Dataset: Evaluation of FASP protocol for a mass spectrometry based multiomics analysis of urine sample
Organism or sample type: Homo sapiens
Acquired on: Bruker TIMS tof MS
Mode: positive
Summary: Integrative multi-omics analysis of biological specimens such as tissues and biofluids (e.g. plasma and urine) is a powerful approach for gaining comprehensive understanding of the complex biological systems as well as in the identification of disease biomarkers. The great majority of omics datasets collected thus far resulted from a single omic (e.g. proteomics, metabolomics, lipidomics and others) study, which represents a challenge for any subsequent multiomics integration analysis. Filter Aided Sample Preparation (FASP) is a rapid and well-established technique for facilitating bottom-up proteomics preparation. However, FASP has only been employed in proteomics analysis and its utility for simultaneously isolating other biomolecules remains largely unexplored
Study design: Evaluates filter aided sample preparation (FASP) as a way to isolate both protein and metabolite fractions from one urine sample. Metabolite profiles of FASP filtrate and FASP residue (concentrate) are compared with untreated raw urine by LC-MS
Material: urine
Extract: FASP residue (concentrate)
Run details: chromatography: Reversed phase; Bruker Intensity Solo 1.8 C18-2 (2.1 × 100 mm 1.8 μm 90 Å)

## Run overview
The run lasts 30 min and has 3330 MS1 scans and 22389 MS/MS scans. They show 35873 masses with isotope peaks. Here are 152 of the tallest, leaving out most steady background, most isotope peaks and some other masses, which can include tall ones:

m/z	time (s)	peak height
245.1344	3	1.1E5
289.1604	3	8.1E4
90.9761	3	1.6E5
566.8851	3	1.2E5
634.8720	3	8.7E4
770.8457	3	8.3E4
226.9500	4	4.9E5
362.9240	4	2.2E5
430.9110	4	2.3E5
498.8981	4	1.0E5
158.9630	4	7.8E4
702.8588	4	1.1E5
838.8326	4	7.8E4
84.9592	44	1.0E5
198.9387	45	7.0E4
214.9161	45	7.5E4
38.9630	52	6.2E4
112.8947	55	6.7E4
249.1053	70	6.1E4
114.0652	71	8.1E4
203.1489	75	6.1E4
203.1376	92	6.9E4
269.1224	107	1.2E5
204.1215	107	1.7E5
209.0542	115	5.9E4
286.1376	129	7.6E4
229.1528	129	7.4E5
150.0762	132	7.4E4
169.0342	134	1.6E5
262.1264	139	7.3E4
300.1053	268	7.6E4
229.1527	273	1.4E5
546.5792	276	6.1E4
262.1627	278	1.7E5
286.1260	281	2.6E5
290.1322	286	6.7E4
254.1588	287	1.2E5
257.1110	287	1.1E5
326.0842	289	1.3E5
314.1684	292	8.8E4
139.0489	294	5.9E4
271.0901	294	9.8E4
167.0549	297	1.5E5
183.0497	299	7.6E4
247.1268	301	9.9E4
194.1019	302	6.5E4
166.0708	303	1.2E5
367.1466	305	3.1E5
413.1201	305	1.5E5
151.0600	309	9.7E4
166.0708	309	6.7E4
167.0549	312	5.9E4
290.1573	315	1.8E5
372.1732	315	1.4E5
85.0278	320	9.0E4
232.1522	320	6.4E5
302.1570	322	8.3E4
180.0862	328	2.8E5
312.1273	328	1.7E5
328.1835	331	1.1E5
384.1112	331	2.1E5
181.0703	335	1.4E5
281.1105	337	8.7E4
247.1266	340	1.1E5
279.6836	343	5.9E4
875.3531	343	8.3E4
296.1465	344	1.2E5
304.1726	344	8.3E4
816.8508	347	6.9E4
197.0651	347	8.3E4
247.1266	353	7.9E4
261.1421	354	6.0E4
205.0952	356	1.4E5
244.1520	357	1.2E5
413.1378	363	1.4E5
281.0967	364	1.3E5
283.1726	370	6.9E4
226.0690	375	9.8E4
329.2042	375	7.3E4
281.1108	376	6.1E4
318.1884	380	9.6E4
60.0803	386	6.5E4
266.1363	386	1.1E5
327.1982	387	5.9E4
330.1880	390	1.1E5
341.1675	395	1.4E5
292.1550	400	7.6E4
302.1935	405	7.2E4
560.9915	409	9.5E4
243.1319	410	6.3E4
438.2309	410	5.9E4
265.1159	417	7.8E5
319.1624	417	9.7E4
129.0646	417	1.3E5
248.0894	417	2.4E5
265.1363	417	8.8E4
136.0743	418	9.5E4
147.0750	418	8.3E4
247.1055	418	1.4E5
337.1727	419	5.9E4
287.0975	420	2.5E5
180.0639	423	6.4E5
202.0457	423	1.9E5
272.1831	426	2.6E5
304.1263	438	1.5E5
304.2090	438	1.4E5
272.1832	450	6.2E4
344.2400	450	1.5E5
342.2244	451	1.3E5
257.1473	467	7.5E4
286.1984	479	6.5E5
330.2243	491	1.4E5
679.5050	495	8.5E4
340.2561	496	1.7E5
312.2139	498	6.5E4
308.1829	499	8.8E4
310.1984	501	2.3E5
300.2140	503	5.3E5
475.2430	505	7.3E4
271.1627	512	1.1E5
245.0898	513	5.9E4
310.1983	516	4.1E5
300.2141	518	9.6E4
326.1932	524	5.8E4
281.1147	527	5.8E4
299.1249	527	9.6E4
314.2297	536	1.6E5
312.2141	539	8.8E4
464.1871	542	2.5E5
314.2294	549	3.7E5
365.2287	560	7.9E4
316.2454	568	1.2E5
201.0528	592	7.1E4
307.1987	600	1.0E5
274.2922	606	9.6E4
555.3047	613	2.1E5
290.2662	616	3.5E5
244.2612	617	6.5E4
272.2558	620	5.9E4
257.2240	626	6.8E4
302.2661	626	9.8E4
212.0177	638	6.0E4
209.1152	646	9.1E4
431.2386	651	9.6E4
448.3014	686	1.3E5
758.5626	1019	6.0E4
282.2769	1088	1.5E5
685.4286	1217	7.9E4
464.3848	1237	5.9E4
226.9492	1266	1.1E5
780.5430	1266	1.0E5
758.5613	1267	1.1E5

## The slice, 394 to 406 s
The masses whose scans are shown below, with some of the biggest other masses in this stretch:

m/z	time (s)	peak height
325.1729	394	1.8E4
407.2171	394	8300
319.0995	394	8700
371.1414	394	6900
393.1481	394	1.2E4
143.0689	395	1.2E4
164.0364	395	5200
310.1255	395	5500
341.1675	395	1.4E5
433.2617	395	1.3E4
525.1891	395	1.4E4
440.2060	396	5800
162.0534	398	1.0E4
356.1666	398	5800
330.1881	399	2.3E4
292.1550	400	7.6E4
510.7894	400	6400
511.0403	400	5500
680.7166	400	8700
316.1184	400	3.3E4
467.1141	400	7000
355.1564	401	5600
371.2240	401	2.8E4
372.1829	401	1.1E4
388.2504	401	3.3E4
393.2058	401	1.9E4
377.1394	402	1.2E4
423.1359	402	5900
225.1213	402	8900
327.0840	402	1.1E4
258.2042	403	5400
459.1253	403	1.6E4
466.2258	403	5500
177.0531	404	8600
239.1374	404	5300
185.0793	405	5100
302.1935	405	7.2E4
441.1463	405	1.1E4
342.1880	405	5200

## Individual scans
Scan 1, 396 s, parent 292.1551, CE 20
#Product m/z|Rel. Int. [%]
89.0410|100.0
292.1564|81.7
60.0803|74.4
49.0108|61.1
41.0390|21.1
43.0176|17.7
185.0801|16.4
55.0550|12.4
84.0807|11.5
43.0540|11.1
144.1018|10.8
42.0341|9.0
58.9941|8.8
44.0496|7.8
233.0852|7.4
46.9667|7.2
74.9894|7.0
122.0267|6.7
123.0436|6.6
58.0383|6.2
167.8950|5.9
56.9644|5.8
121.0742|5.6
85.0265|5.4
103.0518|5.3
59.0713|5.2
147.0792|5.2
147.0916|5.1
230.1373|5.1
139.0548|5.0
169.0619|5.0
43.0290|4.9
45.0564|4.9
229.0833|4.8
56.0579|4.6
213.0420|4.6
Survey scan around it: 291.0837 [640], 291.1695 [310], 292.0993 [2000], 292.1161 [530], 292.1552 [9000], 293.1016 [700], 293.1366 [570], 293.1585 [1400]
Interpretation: C13H26NO4S+; most likely C13H26NO4S as [M]+. No structure assigned. Class: Fatty Acyls.
Peaks: 41.0390: C3H5+; 42.0341: C2H4N+; 43.0176: C2H3O+; 43.0540: C3H7+; 44.0496: C2H6N+; 49.0108: CH5S+; 58.9941: C2H3S+; 60.0803: C3H10N+; 74.9894: C2H3OS+; 84.0807: C5H10N+; 89.0410: C4H9S+; 122.0267: C3H8NO2S+ (C10H18O2 lost); 123.0436: C7H7O2+; 144.1018: C7H14NO2+ (C6H12O2S lost); 147.0792: C10H11O+; 185.0801: C9H13O4+; 230.1373: C11H20NO4+ (C2H6S lost); 292.1564: C13H26NO4S+ (precursor)

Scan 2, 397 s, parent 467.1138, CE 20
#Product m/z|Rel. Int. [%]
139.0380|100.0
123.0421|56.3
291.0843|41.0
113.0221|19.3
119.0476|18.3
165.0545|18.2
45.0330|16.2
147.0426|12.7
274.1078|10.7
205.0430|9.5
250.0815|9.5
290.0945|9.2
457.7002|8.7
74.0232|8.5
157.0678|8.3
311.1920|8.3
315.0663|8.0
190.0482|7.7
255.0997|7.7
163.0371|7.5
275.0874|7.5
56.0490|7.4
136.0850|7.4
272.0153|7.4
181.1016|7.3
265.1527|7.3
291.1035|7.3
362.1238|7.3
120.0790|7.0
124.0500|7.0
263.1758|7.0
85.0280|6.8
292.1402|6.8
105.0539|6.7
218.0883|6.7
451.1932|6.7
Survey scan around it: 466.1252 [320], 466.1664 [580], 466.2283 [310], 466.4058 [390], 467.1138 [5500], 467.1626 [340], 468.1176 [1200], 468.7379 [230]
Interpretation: Composition C21H23O12+; not identified further. Class: Flavonoids.
Peaks: 45.0330: C2H5O+; 85.0280: C4H5O2+; 105.0539: C4H9O3+; 113.0221: C5H5O3+; 119.0476: C8H7O+; 139.0380: C7H7O3+; 147.0426: C9H7O2+; 163.0371: C9H7O3+; 255.0997: C16H15O3+; 291.0843: C15H15O6+ (C6H8O6 lost)

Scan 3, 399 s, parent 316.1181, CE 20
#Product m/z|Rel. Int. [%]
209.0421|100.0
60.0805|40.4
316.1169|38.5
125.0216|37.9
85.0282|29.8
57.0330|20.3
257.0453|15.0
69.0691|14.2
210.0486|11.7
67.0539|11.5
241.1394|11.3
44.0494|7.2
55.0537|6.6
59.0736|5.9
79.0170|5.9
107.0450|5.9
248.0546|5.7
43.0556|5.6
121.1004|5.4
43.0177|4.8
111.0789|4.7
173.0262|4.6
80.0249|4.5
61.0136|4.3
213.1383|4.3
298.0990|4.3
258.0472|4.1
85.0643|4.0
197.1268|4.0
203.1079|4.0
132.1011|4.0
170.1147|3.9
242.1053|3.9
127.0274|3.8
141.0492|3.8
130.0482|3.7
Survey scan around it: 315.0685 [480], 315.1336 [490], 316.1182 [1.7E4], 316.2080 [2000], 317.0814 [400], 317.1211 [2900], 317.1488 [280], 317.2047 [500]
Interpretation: Tentative composition C14H22NO5S+.
Peaks: 43.0177: C2H3O+; 44.0494: C2H6N+; 55.0537: C4H7+; 57.0330: C3H5O+; 60.0805: C3H10N+; 67.0539: C5H7+; 69.0691: C5H9+; 79.0170: C5H3O+; 85.0282: C4H5O2+; 85.0643: C5H9O+; 111.0789: C7H11O+; 121.1004: C9H13+ (C5H9NO5S lost); 125.0216: C6H5O3+ (C8H17NO2S lost); 173.0262: C7H9O3S+ (C7H13NO2 lost); 203.1079: C10H19O2S+ (C4H3NO3 lost); 209.0421: C10H9O5+; 257.0453: C11H13O5S+ (C3H9N lost); 316.1169: C14H22NO5S+ (precursor)
Candidates for C14H22NO5S [M]+, with the chance of each: CSCc1ccc(C(=O)OC(CC(=O)O)C[N+](C)(C)C)o1 (in silico) 0.19; not listed 0.81

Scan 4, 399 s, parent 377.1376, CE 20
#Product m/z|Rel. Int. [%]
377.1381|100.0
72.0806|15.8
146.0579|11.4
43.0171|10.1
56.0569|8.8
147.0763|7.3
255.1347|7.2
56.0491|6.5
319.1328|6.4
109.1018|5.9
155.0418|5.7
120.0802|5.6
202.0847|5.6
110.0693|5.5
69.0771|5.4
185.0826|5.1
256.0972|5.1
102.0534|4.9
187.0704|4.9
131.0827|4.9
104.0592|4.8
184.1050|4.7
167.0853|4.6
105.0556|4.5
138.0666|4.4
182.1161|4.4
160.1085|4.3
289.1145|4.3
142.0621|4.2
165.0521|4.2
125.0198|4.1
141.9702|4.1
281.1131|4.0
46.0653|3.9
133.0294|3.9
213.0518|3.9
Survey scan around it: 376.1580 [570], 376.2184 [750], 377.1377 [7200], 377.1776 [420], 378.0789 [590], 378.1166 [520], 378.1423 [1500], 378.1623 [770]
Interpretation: By mass alone: 120.0802 C8H10N+, 72.0806 C4H10N+, 56.0491 C3H6N+, 46.0653 C2H8N+, 43.0171 C2H3O+. Possible markers: 120.0802 (phenylalanine immonium). No confident formula. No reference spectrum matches.

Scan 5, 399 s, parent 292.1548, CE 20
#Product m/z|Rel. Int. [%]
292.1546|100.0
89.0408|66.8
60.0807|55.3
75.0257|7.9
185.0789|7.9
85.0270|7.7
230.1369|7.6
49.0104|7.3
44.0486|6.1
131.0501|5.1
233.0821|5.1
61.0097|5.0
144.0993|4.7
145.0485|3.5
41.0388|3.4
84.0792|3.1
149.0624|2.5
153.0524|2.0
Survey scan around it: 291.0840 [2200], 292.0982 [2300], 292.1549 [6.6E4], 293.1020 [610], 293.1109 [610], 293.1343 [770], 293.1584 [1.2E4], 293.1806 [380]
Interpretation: Tentative composition C13H26NO4S+.
Peaks: 41.0388: C3H5+; 44.0486: C2H6N+; 49.0104: CH5S+; 60.0807: C3H10N+; 61.0097: C2H5S+; 75.0257: C3H7S+; 84.0792: C5H10N+; 85.0270: C4H5O2+; 89.0408: C4H9S+; 145.0485: C6H9O4+ (C7H17NS lost); 185.0789: C9H13O4+; 230.1369: C11H20NO4+ (C2H6S lost); 233.0821: C10H17O4S+ (C3H9N lost); 292.1546: C13H26NO4S+ (precursor)

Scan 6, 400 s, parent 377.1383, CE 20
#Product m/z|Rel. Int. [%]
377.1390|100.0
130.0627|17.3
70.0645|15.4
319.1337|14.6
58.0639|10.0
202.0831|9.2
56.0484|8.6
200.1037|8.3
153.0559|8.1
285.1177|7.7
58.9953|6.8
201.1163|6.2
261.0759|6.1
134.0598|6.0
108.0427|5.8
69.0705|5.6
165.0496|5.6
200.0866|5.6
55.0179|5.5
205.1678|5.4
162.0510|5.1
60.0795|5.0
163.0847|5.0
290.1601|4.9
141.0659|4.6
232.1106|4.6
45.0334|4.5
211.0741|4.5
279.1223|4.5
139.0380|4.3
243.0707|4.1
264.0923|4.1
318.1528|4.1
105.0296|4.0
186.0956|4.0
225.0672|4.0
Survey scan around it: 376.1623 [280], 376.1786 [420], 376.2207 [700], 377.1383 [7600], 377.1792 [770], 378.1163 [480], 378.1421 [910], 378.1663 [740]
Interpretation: By mass alone: 139.0380 C7H7O3+, 70.0645 C4H8N+, 55.0179 C3H3O+, 45.0334 C2H5O+. Possible markers: 70.0645 (proline immonium). No confident formula. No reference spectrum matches.

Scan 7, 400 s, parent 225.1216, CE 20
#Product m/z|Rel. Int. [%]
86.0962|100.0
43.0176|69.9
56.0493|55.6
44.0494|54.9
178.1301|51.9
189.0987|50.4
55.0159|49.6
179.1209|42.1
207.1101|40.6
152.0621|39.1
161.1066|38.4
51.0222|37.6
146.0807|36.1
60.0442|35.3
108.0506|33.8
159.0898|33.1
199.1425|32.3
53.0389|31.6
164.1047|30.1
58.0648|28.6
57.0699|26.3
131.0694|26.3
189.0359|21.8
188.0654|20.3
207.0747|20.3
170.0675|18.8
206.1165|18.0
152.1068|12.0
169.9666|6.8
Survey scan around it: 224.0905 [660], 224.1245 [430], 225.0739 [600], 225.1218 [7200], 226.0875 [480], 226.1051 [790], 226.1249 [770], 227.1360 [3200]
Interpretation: Tentative composition C11H17N2O3+.
Peaks: 43.0176: C2H3O+ (C9H14N2O2 lost); 44.0494: C2H6N+ (C9H11NO3 lost); 51.0222: C4H3+ (C7H14N2O3 lost); 53.0389: C4H5+ (C7H12N2O3 lost); 56.0493: C3H6N+ (C8H11NO3 lost); 57.0699: C4H9+ (C7H8N2O3 lost); 58.0648: C3H8N+ (C8H9NO3 lost); 60.0442: C2H6NO+ (C9H11NO2 lost); 86.0962: C5H12N+ (C6H5NO3 lost); 131.0694: C6H11O3+ (C5H6N2 lost); 146.0807: C6H12NO3+ (C5H5N lost); 152.1068: C9H14NO+ (C2H3NO2 lost); 159.0898: C10H11N2+; 161.1066: C10H13N2+ (CH2O2 + H2O lost); 170.0675: C7H10N2O3+•

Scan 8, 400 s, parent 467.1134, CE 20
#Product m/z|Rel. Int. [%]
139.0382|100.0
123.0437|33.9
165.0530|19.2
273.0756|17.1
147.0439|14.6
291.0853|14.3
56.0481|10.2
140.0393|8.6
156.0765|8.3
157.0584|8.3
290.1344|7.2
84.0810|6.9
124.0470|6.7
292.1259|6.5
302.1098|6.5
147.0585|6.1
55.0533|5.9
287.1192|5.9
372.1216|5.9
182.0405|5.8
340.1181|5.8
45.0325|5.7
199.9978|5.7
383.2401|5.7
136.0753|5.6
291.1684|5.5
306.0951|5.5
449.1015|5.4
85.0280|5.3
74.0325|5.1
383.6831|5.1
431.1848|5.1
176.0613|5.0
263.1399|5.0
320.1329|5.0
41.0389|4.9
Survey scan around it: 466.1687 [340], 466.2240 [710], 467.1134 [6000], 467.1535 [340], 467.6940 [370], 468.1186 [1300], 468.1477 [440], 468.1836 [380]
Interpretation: C21H23O12+; most likely C21H22O12 as [M+H]+. No structure assigned. Class: Flavonoids.
Peaks: 41.0389: C3H5+; 45.0325: C2H5O+; 55.0533: C4H7+; 85.0280: C4H5O2+; 123.0437: C7H7O2+; 139.0382: C7H7O3+; 147.0439: C9H7O2+; 165.0530: C9H9O3+

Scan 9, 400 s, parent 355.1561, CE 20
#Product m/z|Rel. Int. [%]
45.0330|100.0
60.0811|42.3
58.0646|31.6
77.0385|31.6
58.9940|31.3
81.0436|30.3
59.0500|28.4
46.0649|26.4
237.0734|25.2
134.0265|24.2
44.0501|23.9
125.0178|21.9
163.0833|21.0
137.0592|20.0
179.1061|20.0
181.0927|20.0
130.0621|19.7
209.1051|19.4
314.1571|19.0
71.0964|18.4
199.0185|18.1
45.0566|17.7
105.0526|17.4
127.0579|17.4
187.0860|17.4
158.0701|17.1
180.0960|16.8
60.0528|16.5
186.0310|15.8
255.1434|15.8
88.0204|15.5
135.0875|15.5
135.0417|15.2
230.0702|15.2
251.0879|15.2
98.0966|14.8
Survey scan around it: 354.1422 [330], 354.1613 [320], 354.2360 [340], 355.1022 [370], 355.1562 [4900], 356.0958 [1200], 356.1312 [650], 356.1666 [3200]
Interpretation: By mass alone: 158.0701 C9H8N3+, 137.0592 C8H9O2+, 81.0436 C4H5N2+, 77.0385 C6H5+, 58.0646 C3H8N+, 46.0649 C2H8N+, 45.0330 C2H5O+. No confident formula. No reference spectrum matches.

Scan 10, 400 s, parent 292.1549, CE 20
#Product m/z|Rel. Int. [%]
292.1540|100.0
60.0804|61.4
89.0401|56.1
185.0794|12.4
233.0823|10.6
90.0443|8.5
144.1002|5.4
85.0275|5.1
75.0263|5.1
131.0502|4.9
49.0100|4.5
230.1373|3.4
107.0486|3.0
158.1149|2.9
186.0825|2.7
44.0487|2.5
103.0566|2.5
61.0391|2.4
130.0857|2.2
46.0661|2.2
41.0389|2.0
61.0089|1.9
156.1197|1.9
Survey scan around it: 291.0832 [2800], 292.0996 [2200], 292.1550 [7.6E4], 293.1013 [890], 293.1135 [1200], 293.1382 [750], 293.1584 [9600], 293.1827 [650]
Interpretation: Tentative composition C13H26NO4S+.
Peaks: 44.0487: C2H6N+; 49.0100: CH5S+; 60.0804: C3H10N+; 75.0263: C3H7S+; 85.0275: C4H5O2+; 107.0486: C7H7O+; 144.1002: C7H14NO2+ (C6H12O2S lost); 185.0794: C9H13O4+; 230.1373: C11H20NO4+ (C2H6S lost); 233.0823: C10H17O4S+ (C3H9N lost); 292.1540: C13H26NO4S+ (precursor)

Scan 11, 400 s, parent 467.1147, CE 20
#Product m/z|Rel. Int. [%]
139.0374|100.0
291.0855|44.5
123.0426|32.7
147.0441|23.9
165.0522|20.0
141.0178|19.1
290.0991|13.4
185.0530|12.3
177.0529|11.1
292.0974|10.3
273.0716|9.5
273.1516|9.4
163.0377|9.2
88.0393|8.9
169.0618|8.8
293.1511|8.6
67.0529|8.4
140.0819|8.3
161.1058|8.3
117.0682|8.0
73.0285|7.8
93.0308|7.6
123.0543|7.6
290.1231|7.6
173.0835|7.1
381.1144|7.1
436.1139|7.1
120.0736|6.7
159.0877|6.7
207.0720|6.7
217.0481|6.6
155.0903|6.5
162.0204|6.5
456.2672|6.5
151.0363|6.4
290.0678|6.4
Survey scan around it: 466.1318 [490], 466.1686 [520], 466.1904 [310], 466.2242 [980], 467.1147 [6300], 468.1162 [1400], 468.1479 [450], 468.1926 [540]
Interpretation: C21H23O12+; most likely C21H22O12 as [M+H]+. No structure assigned. Class: Flavonoids.
Peaks: 67.0529: C5H7+; 73.0285: C3H5O2+; 117.0682: C9H9+; 123.0426: C7H7O2+; 139.0374: C7H7O3+; 141.0178: C6H5O4+; 163.0377: C9H7O3+; 177.0529: C10H9O3+; 217.0481: C12H9O4+; 381.1144: C18H21O9+ (C3H2O3 lost)

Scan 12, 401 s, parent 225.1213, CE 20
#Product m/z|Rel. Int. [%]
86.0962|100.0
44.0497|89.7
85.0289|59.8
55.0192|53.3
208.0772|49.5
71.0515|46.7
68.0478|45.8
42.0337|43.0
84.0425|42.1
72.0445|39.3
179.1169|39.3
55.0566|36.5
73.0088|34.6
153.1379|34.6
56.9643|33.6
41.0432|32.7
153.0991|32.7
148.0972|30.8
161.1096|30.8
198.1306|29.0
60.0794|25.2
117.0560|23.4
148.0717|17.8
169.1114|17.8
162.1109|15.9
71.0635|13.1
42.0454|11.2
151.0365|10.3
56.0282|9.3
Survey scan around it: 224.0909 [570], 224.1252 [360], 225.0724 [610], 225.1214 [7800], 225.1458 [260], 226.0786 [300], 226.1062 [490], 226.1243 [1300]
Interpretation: Composition C11H17N2O3+; not identified further.

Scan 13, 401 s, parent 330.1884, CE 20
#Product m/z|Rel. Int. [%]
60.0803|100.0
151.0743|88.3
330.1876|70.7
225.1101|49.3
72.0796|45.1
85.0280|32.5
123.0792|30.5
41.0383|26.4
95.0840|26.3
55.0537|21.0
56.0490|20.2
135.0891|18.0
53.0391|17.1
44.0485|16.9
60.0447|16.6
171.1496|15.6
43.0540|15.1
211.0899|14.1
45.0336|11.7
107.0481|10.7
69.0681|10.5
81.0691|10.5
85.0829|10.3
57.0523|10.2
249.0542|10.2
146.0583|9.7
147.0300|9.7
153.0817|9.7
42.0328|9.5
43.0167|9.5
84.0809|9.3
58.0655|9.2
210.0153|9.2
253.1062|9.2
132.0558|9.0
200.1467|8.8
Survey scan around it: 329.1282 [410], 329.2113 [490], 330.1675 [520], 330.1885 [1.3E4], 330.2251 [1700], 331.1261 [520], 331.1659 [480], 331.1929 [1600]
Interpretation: Tentatively the lipid CAR 9:2;O2 (C16H27NO6, [M+H]+).
Peaks: 41.0383: C3H5+; 42.0328: C2H4N+; 43.0167: C2H3O+; 43.0540: C3H7+; 44.0485: C2H6N+; 45.0336: C2H5O+; 53.0391: C4H5+; 55.0537: C4H7+; 56.0490: C3H6N+; 58.0655: C3H8N+; 60.0447: C2H6NO+; 60.0803: C3H10N+; 72.0796: C4H10N+; 81.0691: C6H9+; 84.0809: C5H10N+; 85.0280: C4H5O2+; 95.0840: C7H11+; 107.0481: C7H7O+; 123.0792: C8H11O+; 146.0583: C9H8NO+; 151.0743: C9H11O2+ (C7H17NO4 lost); 225.1101: C12H17O4+ (C4H11NO2 lost); 253.1062: C13H17O5+; 330.1876: C16H28NO6+ (precursor)

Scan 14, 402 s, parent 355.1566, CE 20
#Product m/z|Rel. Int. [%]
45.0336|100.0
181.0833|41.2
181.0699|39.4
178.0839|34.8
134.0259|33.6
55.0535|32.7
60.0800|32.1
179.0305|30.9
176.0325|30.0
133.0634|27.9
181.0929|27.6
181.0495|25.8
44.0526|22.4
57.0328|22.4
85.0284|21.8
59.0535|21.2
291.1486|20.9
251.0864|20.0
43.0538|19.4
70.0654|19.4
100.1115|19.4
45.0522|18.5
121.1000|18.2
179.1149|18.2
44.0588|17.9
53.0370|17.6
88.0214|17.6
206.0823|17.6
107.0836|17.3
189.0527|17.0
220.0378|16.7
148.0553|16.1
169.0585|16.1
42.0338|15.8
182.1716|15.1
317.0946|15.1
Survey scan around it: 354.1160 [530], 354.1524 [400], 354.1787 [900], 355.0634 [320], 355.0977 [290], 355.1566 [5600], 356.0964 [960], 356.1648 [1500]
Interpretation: By mass alone: 133.0634 C9H9O+, 121.1000 C9H13+, 100.1115 C6H14N+, 60.0800 C3H10N+, 57.0328 C3H5O+, 55.0535 C4H7+, 45.0336 C2H5O+, 43.0538 C3H7+, 42.0338 C2H4N+. No confident formula. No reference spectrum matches.

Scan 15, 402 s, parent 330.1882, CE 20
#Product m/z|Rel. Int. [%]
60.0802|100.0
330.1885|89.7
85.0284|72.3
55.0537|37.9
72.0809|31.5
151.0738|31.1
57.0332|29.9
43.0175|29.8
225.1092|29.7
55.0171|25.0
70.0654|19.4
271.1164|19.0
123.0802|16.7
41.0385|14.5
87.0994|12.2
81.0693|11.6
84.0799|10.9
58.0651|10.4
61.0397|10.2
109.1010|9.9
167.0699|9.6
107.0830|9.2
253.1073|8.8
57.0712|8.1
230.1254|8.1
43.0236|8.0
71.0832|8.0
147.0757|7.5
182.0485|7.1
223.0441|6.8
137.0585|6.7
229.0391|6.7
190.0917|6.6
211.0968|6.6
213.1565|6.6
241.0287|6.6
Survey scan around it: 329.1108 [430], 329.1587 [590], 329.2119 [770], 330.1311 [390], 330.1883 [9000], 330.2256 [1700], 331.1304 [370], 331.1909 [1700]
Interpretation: Lipid: CAR 9:2;O2 (C16H27NO6, [M+H]+). Only the carbons, unsaturation and extra oxygens of the chain are known.
Peaks: 41.0385: C3H5+; 43.0175: C2H3O+; 55.0171: C3H3O+; 55.0537: C4H7+; 57.0332: C3H5O+; 58.0651: C3H8N+; 60.0802: C3H10N+; 70.0654: C4H8N+; 72.0809: C4H10N+; 81.0693: C6H9+; 84.0799: C5H10N+; 85.0284: C4H5O2+; 109.1010: C8H13+; 123.0802: C8H11O+; 137.0585: C8H9O2+ (C8H19NO4 lost); 151.0738: C9H11O2+ (C7H17NO4 lost); 167.0699: C9H11O3+ (C7H17NO3 lost); 271.1164: C13H19O6+ (C3H9N lost); 330.1885: C16H28NO6+ (precursor)

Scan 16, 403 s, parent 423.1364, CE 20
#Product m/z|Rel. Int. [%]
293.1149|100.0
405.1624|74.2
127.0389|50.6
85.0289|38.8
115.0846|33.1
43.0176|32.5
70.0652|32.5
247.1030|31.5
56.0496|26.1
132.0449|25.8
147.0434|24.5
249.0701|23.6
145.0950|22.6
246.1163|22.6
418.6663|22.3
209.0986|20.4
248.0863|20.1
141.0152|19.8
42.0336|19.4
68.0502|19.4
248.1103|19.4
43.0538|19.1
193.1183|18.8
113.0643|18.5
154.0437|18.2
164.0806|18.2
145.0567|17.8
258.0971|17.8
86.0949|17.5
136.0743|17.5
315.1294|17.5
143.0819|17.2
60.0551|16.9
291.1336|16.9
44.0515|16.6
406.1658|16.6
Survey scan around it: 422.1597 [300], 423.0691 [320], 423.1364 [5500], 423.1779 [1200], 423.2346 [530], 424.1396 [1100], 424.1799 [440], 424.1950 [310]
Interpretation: Tentative composition C19H23N2O9+. This ion alone may not settle the call.

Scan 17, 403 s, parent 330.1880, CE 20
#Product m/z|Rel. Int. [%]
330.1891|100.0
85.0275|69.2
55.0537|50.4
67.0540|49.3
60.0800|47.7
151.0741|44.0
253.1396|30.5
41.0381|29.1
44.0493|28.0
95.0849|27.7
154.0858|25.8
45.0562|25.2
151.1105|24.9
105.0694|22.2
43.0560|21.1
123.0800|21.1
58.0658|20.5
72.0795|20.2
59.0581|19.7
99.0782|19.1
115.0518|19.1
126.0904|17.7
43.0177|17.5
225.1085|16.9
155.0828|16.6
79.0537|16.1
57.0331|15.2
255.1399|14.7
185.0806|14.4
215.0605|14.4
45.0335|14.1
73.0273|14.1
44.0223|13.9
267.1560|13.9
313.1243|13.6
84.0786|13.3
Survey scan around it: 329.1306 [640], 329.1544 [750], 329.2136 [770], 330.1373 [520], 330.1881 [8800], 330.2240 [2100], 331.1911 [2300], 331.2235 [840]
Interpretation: CAR 9:2;O2, C16H27NO6, [M+H]+; acylcarnitine by its class-specific fragments.
Peaks: 41.0381: C3H5+; 43.0177: C2H3O+; 44.0493: C2H6N+; 45.0335: C2H5O+; 55.0537: C4H7+; 57.0331: C3H5O+; 60.0800: C3H10N+; 67.0540: C5H7+; 72.0795: C4H10N+; 73.0273: C3H5O2+; 79.0537: C6H7+; 85.0275: C4H5O2+; 95.0849: C7H11+; 105.0694: C8H9+; 123.0800: C8H11O+; 126.0904: C7H12NO+; 151.0741: C9H11O2+ (C7H17NO4 lost); 151.1105: C10H15O+ (C6H13NO5 lost); 154.0858: C8H12NO2+ (C8H16O4 lost); 330.1891: C16H28NO6+ (precursor)

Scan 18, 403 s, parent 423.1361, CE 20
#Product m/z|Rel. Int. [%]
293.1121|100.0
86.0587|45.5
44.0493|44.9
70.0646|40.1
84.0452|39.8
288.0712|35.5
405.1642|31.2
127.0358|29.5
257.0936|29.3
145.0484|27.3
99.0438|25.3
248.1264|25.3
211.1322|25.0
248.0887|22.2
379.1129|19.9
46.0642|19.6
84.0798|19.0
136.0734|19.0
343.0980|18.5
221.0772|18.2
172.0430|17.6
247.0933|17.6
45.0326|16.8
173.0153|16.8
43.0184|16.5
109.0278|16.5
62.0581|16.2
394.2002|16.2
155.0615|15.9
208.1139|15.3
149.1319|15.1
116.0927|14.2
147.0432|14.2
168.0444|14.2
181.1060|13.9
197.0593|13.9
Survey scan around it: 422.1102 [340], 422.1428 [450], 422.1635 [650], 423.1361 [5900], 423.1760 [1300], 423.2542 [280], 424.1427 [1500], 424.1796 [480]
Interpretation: Composition C19H23N2O9+; not identified further. This ion alone may not settle the call.
Peaks: 43.0184: C2H3O+; 44.0493: C2H6N+; 45.0326: C2H5O+; 46.0642: C2H8N+; 70.0646: C4H8N+; 84.0798: C5H10N+; 86.0587: C4H8NO+; 99.0438: C5H7O2+; 109.0278: C6H5O2+; 145.0484: C6H9O4+; 147.0432: C9H7O2+; 149.1319: C11H17+; 172.0430: C3H10NO7+; 181.1060: C7H17O5+; 211.1322: C12H19O3+; 248.1264: C14H18NO3+ (C5H5NO6 lost); 288.0712: C14H12N2O5+•

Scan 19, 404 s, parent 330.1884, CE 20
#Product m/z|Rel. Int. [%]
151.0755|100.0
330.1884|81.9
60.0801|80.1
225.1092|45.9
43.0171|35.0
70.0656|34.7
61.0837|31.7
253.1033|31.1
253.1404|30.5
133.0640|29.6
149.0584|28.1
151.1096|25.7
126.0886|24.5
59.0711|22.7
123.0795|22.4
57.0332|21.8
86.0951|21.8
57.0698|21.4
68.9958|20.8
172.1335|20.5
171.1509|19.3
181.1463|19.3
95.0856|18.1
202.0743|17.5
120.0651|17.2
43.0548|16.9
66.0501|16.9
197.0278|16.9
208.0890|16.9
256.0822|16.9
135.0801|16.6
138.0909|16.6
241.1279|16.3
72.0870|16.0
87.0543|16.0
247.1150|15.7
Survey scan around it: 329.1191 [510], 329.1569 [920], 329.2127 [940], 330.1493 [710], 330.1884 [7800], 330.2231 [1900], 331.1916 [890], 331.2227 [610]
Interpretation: Tentative composition C16H28NO6+. This scan alone may not settle the call.

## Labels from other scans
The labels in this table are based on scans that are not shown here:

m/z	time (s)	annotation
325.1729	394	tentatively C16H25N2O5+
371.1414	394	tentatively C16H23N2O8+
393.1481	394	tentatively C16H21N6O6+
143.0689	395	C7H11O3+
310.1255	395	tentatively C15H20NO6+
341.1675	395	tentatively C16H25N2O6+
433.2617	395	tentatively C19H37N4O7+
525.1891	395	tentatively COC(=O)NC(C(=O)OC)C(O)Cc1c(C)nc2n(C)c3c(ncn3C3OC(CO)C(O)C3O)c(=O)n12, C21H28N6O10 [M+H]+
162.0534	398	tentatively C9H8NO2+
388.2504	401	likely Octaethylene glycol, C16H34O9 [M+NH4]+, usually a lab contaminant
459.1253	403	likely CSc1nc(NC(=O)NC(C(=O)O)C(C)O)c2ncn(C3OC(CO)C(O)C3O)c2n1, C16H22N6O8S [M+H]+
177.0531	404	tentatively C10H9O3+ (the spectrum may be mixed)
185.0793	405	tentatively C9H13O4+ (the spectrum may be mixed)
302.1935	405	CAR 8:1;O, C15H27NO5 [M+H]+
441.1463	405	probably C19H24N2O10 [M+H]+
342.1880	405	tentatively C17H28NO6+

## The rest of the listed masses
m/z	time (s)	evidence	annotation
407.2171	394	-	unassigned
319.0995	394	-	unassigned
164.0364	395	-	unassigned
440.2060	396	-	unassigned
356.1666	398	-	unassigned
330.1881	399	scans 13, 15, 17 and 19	CAR 9:2;O2, C16H27NO6 [M+H]+
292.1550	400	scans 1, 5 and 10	probably C13H26NO4S [M]+
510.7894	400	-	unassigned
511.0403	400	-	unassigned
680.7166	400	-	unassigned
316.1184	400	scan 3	tentatively C14H22NO5S+
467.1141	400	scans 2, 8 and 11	probably C21H22O12 [M+H]+
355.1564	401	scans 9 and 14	unassigned
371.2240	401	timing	probably [M+H]+ of the molecule that gives 388.2504 (likely Octaethylene glycol), usually a lab contaminant
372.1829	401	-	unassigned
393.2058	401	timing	probably [M+Na]+ of the molecule that gives 388.2504 (likely Octaethylene glycol), usually a lab contaminant
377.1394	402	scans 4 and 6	unassigned
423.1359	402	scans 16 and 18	tentatively C19H23N2O9+
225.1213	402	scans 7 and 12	tentatively C11H17N2O3+
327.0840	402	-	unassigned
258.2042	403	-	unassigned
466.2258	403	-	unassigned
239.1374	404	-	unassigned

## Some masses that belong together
- At 401 s, 3 masses probably come from one molecule, likely Octaethylene glycol (C16H34O9), usually a lab contaminant: 388.2504 [M+NH4]+, 371.2240 [M+H]+ and 393.2058 [M+Na]+.